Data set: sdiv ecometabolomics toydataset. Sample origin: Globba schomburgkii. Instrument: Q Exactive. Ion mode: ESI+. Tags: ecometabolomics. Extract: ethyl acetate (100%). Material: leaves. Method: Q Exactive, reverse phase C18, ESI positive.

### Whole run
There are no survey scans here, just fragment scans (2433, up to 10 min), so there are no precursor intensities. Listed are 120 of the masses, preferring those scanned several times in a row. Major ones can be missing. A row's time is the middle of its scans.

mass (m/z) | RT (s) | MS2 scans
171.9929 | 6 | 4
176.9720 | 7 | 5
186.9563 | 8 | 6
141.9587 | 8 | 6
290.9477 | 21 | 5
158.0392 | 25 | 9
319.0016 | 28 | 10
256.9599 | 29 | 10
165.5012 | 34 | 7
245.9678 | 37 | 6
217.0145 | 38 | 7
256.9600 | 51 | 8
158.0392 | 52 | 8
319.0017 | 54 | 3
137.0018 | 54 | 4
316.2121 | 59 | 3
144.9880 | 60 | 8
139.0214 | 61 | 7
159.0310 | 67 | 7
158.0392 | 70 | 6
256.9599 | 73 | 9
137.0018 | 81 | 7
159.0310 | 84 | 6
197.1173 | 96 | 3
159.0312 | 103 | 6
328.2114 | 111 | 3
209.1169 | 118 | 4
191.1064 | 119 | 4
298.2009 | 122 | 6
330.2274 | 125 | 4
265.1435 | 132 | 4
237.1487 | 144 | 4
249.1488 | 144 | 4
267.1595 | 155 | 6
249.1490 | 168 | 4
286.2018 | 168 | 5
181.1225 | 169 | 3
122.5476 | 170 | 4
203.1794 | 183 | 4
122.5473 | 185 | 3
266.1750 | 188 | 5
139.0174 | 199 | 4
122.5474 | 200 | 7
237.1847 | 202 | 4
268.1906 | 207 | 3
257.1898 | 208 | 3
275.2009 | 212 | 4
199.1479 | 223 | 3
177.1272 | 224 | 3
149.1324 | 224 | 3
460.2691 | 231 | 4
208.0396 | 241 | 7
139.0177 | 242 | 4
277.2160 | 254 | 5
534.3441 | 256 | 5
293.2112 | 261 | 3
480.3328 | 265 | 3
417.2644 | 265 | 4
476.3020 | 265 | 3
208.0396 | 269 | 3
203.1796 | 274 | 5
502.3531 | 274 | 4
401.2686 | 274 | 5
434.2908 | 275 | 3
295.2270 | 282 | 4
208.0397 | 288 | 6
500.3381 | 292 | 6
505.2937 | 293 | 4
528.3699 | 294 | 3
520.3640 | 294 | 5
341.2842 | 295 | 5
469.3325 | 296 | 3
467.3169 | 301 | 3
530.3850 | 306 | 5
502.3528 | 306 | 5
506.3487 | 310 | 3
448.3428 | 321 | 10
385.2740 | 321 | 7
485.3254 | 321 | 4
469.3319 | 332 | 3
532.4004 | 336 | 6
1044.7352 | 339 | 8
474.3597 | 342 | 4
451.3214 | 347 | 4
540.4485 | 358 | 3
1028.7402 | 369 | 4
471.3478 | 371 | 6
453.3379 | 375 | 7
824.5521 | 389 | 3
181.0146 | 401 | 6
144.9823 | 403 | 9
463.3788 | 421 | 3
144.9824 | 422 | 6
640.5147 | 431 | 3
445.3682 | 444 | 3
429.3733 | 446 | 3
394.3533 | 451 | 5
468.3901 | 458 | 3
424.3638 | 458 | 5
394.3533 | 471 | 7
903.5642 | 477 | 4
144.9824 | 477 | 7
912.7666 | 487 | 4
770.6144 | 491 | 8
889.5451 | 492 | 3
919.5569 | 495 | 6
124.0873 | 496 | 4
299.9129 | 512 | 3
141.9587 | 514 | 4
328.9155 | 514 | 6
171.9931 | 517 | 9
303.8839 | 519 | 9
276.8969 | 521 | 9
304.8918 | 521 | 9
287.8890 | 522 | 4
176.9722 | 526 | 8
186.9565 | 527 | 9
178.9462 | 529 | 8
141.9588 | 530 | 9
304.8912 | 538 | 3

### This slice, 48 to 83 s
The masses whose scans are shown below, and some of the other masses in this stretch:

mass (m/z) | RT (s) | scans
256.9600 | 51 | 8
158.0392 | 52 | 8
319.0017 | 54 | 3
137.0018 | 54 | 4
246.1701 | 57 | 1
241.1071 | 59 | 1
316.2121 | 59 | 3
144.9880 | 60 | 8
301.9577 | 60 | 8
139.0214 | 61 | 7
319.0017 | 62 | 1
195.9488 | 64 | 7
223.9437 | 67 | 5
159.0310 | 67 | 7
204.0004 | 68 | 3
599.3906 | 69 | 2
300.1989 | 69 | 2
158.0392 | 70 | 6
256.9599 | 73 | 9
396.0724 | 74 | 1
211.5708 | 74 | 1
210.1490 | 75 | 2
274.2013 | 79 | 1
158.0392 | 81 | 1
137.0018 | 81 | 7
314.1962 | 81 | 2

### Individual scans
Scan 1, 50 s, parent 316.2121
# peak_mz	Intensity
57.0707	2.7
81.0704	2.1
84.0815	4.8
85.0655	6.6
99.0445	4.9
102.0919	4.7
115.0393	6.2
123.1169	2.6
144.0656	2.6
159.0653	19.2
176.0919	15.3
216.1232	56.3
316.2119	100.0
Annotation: Tentatively COC(=O)CCC(=O)OCCN1C(C)(C)CC(O)CC1(C)C (C16H29NO5, [M+H]+). Estimated probability 0.66.
Peak formulas, by exact mass:
- 316.2119 precursor
- 216.1232 C10H18NO4+
- 176.0919 C7H14NO4+
- 159.0653 C7H11O4+
- 144.0656 C6H10NO3+
- 123.1169 C9H15+
- 115.0393 C5H7O3+
- 102.0919 C5H12NO+
- 99.0445 C5H7O2+
- 85.0655 C5H9O+
- 84.0815 C5H10N+
- 57.0707 C4H9+
Ranked candidates for C16H29NO5 [M+H]+:
- COC(=O)CCC(=O)OCCN1C(C)(C)CC(O)CC1(C)C: 66%
- C=C(CC(=O)OC)OOCCN1C(C)(C)CC(O)CC1(C)C: 6%
- COC(=O)CCC(=O)OCCN1C(C)(C)CCC(O)C1(C)C: 3%
- not listed: 25%

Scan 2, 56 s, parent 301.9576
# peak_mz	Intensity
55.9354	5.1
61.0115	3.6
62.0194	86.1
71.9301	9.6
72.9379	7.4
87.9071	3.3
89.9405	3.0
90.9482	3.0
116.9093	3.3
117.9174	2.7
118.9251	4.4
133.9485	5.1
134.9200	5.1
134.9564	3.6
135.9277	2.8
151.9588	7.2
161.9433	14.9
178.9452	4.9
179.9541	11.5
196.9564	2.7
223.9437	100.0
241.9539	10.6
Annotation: Likely inorganic or metal-containing ion. Estimated probability 0.80.

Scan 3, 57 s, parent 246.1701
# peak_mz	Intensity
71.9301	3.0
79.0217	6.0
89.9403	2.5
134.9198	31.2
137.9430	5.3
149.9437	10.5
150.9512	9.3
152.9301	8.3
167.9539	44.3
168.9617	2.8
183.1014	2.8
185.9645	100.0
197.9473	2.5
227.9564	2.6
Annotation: Best ion formula, uncertain: C12H24NO4+. Much of the strong signal is not assigned to this ion.

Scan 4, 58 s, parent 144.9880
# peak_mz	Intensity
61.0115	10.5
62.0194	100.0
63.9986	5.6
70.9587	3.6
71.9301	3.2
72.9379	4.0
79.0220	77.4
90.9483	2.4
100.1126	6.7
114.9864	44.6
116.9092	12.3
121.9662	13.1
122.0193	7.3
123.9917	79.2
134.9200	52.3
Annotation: Likely inorganic or metal-containing ion. A better scan would help confirm this. Estimated probability 0.77.

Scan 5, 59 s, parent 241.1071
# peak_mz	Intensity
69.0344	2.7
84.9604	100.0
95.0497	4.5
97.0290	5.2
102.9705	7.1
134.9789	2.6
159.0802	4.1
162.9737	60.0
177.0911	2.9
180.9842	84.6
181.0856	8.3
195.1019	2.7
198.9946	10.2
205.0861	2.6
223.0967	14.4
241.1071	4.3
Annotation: Likely inorganic or metal-containing ion. Estimated probability 0.80.

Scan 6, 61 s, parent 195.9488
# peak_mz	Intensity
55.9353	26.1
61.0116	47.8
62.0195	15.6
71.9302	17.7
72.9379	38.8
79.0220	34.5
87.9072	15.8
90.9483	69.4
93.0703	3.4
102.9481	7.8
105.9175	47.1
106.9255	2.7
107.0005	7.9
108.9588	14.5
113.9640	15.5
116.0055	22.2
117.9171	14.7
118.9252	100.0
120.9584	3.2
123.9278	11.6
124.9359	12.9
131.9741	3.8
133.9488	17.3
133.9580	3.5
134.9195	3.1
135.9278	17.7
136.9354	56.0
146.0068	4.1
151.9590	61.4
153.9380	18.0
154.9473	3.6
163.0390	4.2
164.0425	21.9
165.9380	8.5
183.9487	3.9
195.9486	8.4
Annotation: Likely inorganic or metal-containing ion. Estimated probability 0.80.

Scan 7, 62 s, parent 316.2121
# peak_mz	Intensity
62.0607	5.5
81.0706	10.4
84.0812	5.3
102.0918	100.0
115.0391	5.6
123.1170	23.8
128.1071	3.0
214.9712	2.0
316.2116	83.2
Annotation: Likely formula C16H29NO5 ([M+H]+, ion C16H30NO5+). Estimated probability 0.90.
Peak formulas, by exact mass:
- 316.2116 precursor
- 123.1170 C9H15+
- 115.0391 C5H7O3+
- 102.0918 C5H12NO+
- 84.0812 C5H10N+
- 81.0706 C6H9+
- 62.0607 C2H8NO+
Ranked candidates for C16H29NO5 [M+H]+:
- COC(=O)CCC(=O)OCCN1C(C)(C)CC(O)CC1(C)C: 11%
- CC1(C)CC(OC(=O)CCCC(=O)O)CC(C)(C)N1CCO (in silico): 3%
- COC(=O)CCC(=O)OC1CC(C)(C)N(CCO)C(C)(C)C1 (in silico): 3%
- not listed: 83%

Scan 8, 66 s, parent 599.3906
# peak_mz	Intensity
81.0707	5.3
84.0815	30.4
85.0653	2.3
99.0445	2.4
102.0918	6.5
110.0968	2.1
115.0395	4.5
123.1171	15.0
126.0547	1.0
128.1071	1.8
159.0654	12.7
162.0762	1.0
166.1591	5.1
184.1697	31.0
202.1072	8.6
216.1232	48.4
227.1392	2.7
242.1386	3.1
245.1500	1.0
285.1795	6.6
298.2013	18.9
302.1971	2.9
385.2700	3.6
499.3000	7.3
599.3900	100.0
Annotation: Best ion formula, uncertain: C31H55N2O9+. Estimated probability 0.67.
Peak formulas, by exact mass:
- 599.3900 precursor
- 499.3000 C25H43N2O8+
- 385.2700 C20H37N2O5+
- 302.1971 C15H28NO5+
- 298.2013 C16H28NO4+
- 285.1795 C14H25N2O4+
- 242.1386 C12H20NO4+
- 227.1392 C11H19N2O3+
- 216.1232 C10H18NO4+
- 202.1072 C9H16NO4+
- 184.1697 C11H22NO+
- 166.1591 C11H20N+
- 159.0654 C7H11O4+
- 123.1171 C9H15+
- 115.0395 C5H7O3+
- 110.0968 C7H12N+
- 102.0918 C5H12NO+
- 99.0445 C5H7O2+
- 85.0653 C5H9O+
- 84.0815 C5H10N+
- 81.0707 C6H9+

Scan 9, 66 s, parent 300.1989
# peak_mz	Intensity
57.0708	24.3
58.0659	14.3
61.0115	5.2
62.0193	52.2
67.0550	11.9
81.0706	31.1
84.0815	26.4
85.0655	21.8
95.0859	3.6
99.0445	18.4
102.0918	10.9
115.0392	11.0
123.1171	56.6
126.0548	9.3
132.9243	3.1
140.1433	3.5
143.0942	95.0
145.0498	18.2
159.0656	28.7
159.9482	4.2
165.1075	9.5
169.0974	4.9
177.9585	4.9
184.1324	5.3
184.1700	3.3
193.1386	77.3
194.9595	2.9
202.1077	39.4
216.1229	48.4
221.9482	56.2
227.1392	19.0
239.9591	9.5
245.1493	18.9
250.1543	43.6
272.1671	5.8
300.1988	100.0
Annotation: Small ions: 123.1171 C9H15+, 84.0815 C5H10N+, 81.0706 C6H9+, 67.0550 C5H7+, 58.0659 C3H8N+, 57.0708 C4H9+. No confident formula. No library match.

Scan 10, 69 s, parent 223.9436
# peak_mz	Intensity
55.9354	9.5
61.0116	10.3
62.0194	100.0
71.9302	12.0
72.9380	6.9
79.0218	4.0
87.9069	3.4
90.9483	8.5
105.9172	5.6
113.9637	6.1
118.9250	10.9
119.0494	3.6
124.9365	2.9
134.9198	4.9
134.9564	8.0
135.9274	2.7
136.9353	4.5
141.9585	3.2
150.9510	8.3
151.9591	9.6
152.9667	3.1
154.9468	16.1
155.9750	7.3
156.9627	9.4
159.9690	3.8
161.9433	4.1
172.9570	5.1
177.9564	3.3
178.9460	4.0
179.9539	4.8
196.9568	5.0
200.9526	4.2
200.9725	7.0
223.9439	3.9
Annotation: Likely inorganic or metal-containing ion. Estimated probability 0.80.

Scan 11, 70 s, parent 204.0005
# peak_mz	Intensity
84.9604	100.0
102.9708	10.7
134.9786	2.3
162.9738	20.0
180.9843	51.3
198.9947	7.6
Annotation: Likely inorganic or metal-containing ion. Estimated probability 0.80.

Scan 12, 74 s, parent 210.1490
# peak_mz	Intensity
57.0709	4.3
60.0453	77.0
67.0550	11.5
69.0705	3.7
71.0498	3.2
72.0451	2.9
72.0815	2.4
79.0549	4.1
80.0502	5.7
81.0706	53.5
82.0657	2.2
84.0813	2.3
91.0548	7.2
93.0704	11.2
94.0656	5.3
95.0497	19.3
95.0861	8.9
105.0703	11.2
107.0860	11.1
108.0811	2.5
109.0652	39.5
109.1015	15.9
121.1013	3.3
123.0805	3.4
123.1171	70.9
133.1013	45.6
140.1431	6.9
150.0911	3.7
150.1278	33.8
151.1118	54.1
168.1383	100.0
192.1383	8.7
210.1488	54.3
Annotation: Likely formula C12H19NO2 ([M+H]+, ion C12H20NO2+). Estimated probability 0.85.
Peak formulas, by exact mass:
- 210.1488 precursor
- 192.1383 C12H18NO+ (H2O lost)
- 168.1383 C10H18NO+ (C2H2O lost)
- 151.1118 C10H15O+ (C2H5NO lost)
- 150.1278 C10H16N+ (C2H4O2 lost)
- 140.1431 C9H18N+ (C3H2O2 lost)
- 133.1013 C10H13+ (C2H7NO2 lost)
- 123.1171 C9H15+ (C3H5NO2 lost)
- 109.1015 C8H13+
- 109.0652 C7H9O+
- 107.0860 C8H11+
- 105.0703 C8H9+
- 95.0861 C7H11+
- 95.0497 C6H7O+
- 94.0656 C6H8N+
- 93.0704 C7H9+
- 91.0548 C7H7+
- 81.0706 C6H9+
- 80.0502 C5H6N+
- 79.0549 C6H7+
- 67.0550 C5H7+
- 60.0453 C2H6NO+
- 57.0709 C4H9+

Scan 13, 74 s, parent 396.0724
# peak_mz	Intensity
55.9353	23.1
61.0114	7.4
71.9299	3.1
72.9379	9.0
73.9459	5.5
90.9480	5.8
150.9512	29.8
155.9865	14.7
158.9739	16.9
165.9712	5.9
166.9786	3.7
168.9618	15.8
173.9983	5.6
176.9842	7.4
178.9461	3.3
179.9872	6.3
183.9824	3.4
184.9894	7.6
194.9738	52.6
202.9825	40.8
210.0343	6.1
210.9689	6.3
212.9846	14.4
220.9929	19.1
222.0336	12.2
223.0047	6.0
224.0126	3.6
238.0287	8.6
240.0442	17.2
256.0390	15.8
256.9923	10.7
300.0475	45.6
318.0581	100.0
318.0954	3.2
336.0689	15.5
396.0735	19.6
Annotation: Candidate ion formulas, none certain: C15H19NNaO8S+, score 0.15. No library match.

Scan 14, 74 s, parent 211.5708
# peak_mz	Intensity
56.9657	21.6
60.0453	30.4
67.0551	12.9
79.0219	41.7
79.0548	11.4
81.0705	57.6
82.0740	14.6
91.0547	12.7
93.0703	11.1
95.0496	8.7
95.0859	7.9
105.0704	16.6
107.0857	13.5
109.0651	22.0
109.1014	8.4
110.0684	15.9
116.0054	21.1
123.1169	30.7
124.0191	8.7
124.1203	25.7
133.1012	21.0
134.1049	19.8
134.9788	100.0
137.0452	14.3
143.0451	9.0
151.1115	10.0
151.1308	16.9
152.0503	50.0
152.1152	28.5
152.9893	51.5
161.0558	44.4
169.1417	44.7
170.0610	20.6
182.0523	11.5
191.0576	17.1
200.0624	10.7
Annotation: No confident formula. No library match.

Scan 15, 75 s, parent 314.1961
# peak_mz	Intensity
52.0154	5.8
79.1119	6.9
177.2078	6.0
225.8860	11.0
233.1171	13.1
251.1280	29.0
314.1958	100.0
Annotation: Best ion formula, uncertain: C16H28NO5+. Estimated probability 0.71.
Peak formulas, by exact mass:
- 314.1958 precursor
- 251.1280 C14H19O4+
- 233.1171 C14H17O3+

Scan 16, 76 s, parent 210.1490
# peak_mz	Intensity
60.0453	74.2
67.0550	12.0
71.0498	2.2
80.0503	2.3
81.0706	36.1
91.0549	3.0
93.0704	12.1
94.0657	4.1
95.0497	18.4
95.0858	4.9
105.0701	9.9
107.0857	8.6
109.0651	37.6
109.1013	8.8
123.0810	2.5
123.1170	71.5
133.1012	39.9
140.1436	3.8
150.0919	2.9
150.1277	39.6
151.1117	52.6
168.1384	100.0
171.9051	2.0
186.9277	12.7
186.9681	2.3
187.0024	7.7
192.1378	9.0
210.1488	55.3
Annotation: Ion formula C12H20NO2+; adduct and structure open. Estimated probability 1.00.
Peak formulas, by exact mass:
- 210.1488 precursor
- 192.1378 C12H18NO+ (H2O lost)
- 168.1384 C10H18NO+ (C2H2O lost)
- 151.1117 C10H15O+ (C2H5NO lost)
- 150.1277 C10H16N+ (C2H4O2 lost)
- 133.1012 C10H13+ (C2H7NO2 lost)
- 123.1170 C9H15+ (C3H5NO2 lost)
- 109.1013 C8H13+
- 109.0651 C7H9O+
- 107.0857 C8H11+
- 105.0701 C8H9+
- 95.0858 C7H11+
- 95.0497 C6H7O+
- 94.0657 C6H8N+
- 93.0704 C7H9+
- 81.0706 C6H9+
- 67.0550 C5H7+
- 60.0453 C2H6NO+

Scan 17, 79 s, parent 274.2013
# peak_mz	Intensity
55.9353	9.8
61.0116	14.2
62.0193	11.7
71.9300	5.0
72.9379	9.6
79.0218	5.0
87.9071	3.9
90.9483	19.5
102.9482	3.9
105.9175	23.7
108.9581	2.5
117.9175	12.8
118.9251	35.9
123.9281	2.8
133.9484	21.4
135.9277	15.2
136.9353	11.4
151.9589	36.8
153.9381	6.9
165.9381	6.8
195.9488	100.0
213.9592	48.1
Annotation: Likely inorganic or metal-containing ion. Estimated probability 0.80.

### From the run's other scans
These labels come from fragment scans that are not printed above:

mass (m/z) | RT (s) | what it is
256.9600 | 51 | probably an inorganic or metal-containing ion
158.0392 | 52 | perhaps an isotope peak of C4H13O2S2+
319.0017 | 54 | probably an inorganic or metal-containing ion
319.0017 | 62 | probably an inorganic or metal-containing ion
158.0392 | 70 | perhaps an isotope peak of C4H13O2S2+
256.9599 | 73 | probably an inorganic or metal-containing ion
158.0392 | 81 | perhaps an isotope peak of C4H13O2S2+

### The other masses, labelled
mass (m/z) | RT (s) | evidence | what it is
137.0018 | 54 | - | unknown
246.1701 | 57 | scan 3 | tentatively C12H24NO4+ (the spectrum may be mixed)
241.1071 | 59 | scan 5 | probably an inorganic or metal-containing ion
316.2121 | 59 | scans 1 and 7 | tentatively COC(=O)CCC(=O)OCCN1C(C)(C)CC(O)CC1(C)C, C16H29NO5 [M+H]+, usually a lab contaminant
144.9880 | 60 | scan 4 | probably an inorganic or metal-containing ion
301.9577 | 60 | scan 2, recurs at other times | probably an inorganic or metal-containing ion (perhaps background, or a peak's tail)
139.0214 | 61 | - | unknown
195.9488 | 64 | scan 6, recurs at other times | probably an inorganic or metal-containing ion (perhaps background, or a peak's tail)
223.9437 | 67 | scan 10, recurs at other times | probably an inorganic or metal-containing ion (perhaps background, or a peak's tail)
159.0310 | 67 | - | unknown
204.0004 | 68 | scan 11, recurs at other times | probably an inorganic or metal-containing ion (perhaps background, or a peak's tail)
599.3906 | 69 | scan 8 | tentatively C31H55N2O9+
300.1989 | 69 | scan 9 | unknown
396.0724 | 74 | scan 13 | unknown
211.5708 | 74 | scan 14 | unknown
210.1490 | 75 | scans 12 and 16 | probably C12H19NO2 [M+H]+
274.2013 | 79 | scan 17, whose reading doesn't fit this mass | unknown
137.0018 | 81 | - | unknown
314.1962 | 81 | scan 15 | tentatively C16H28NO5+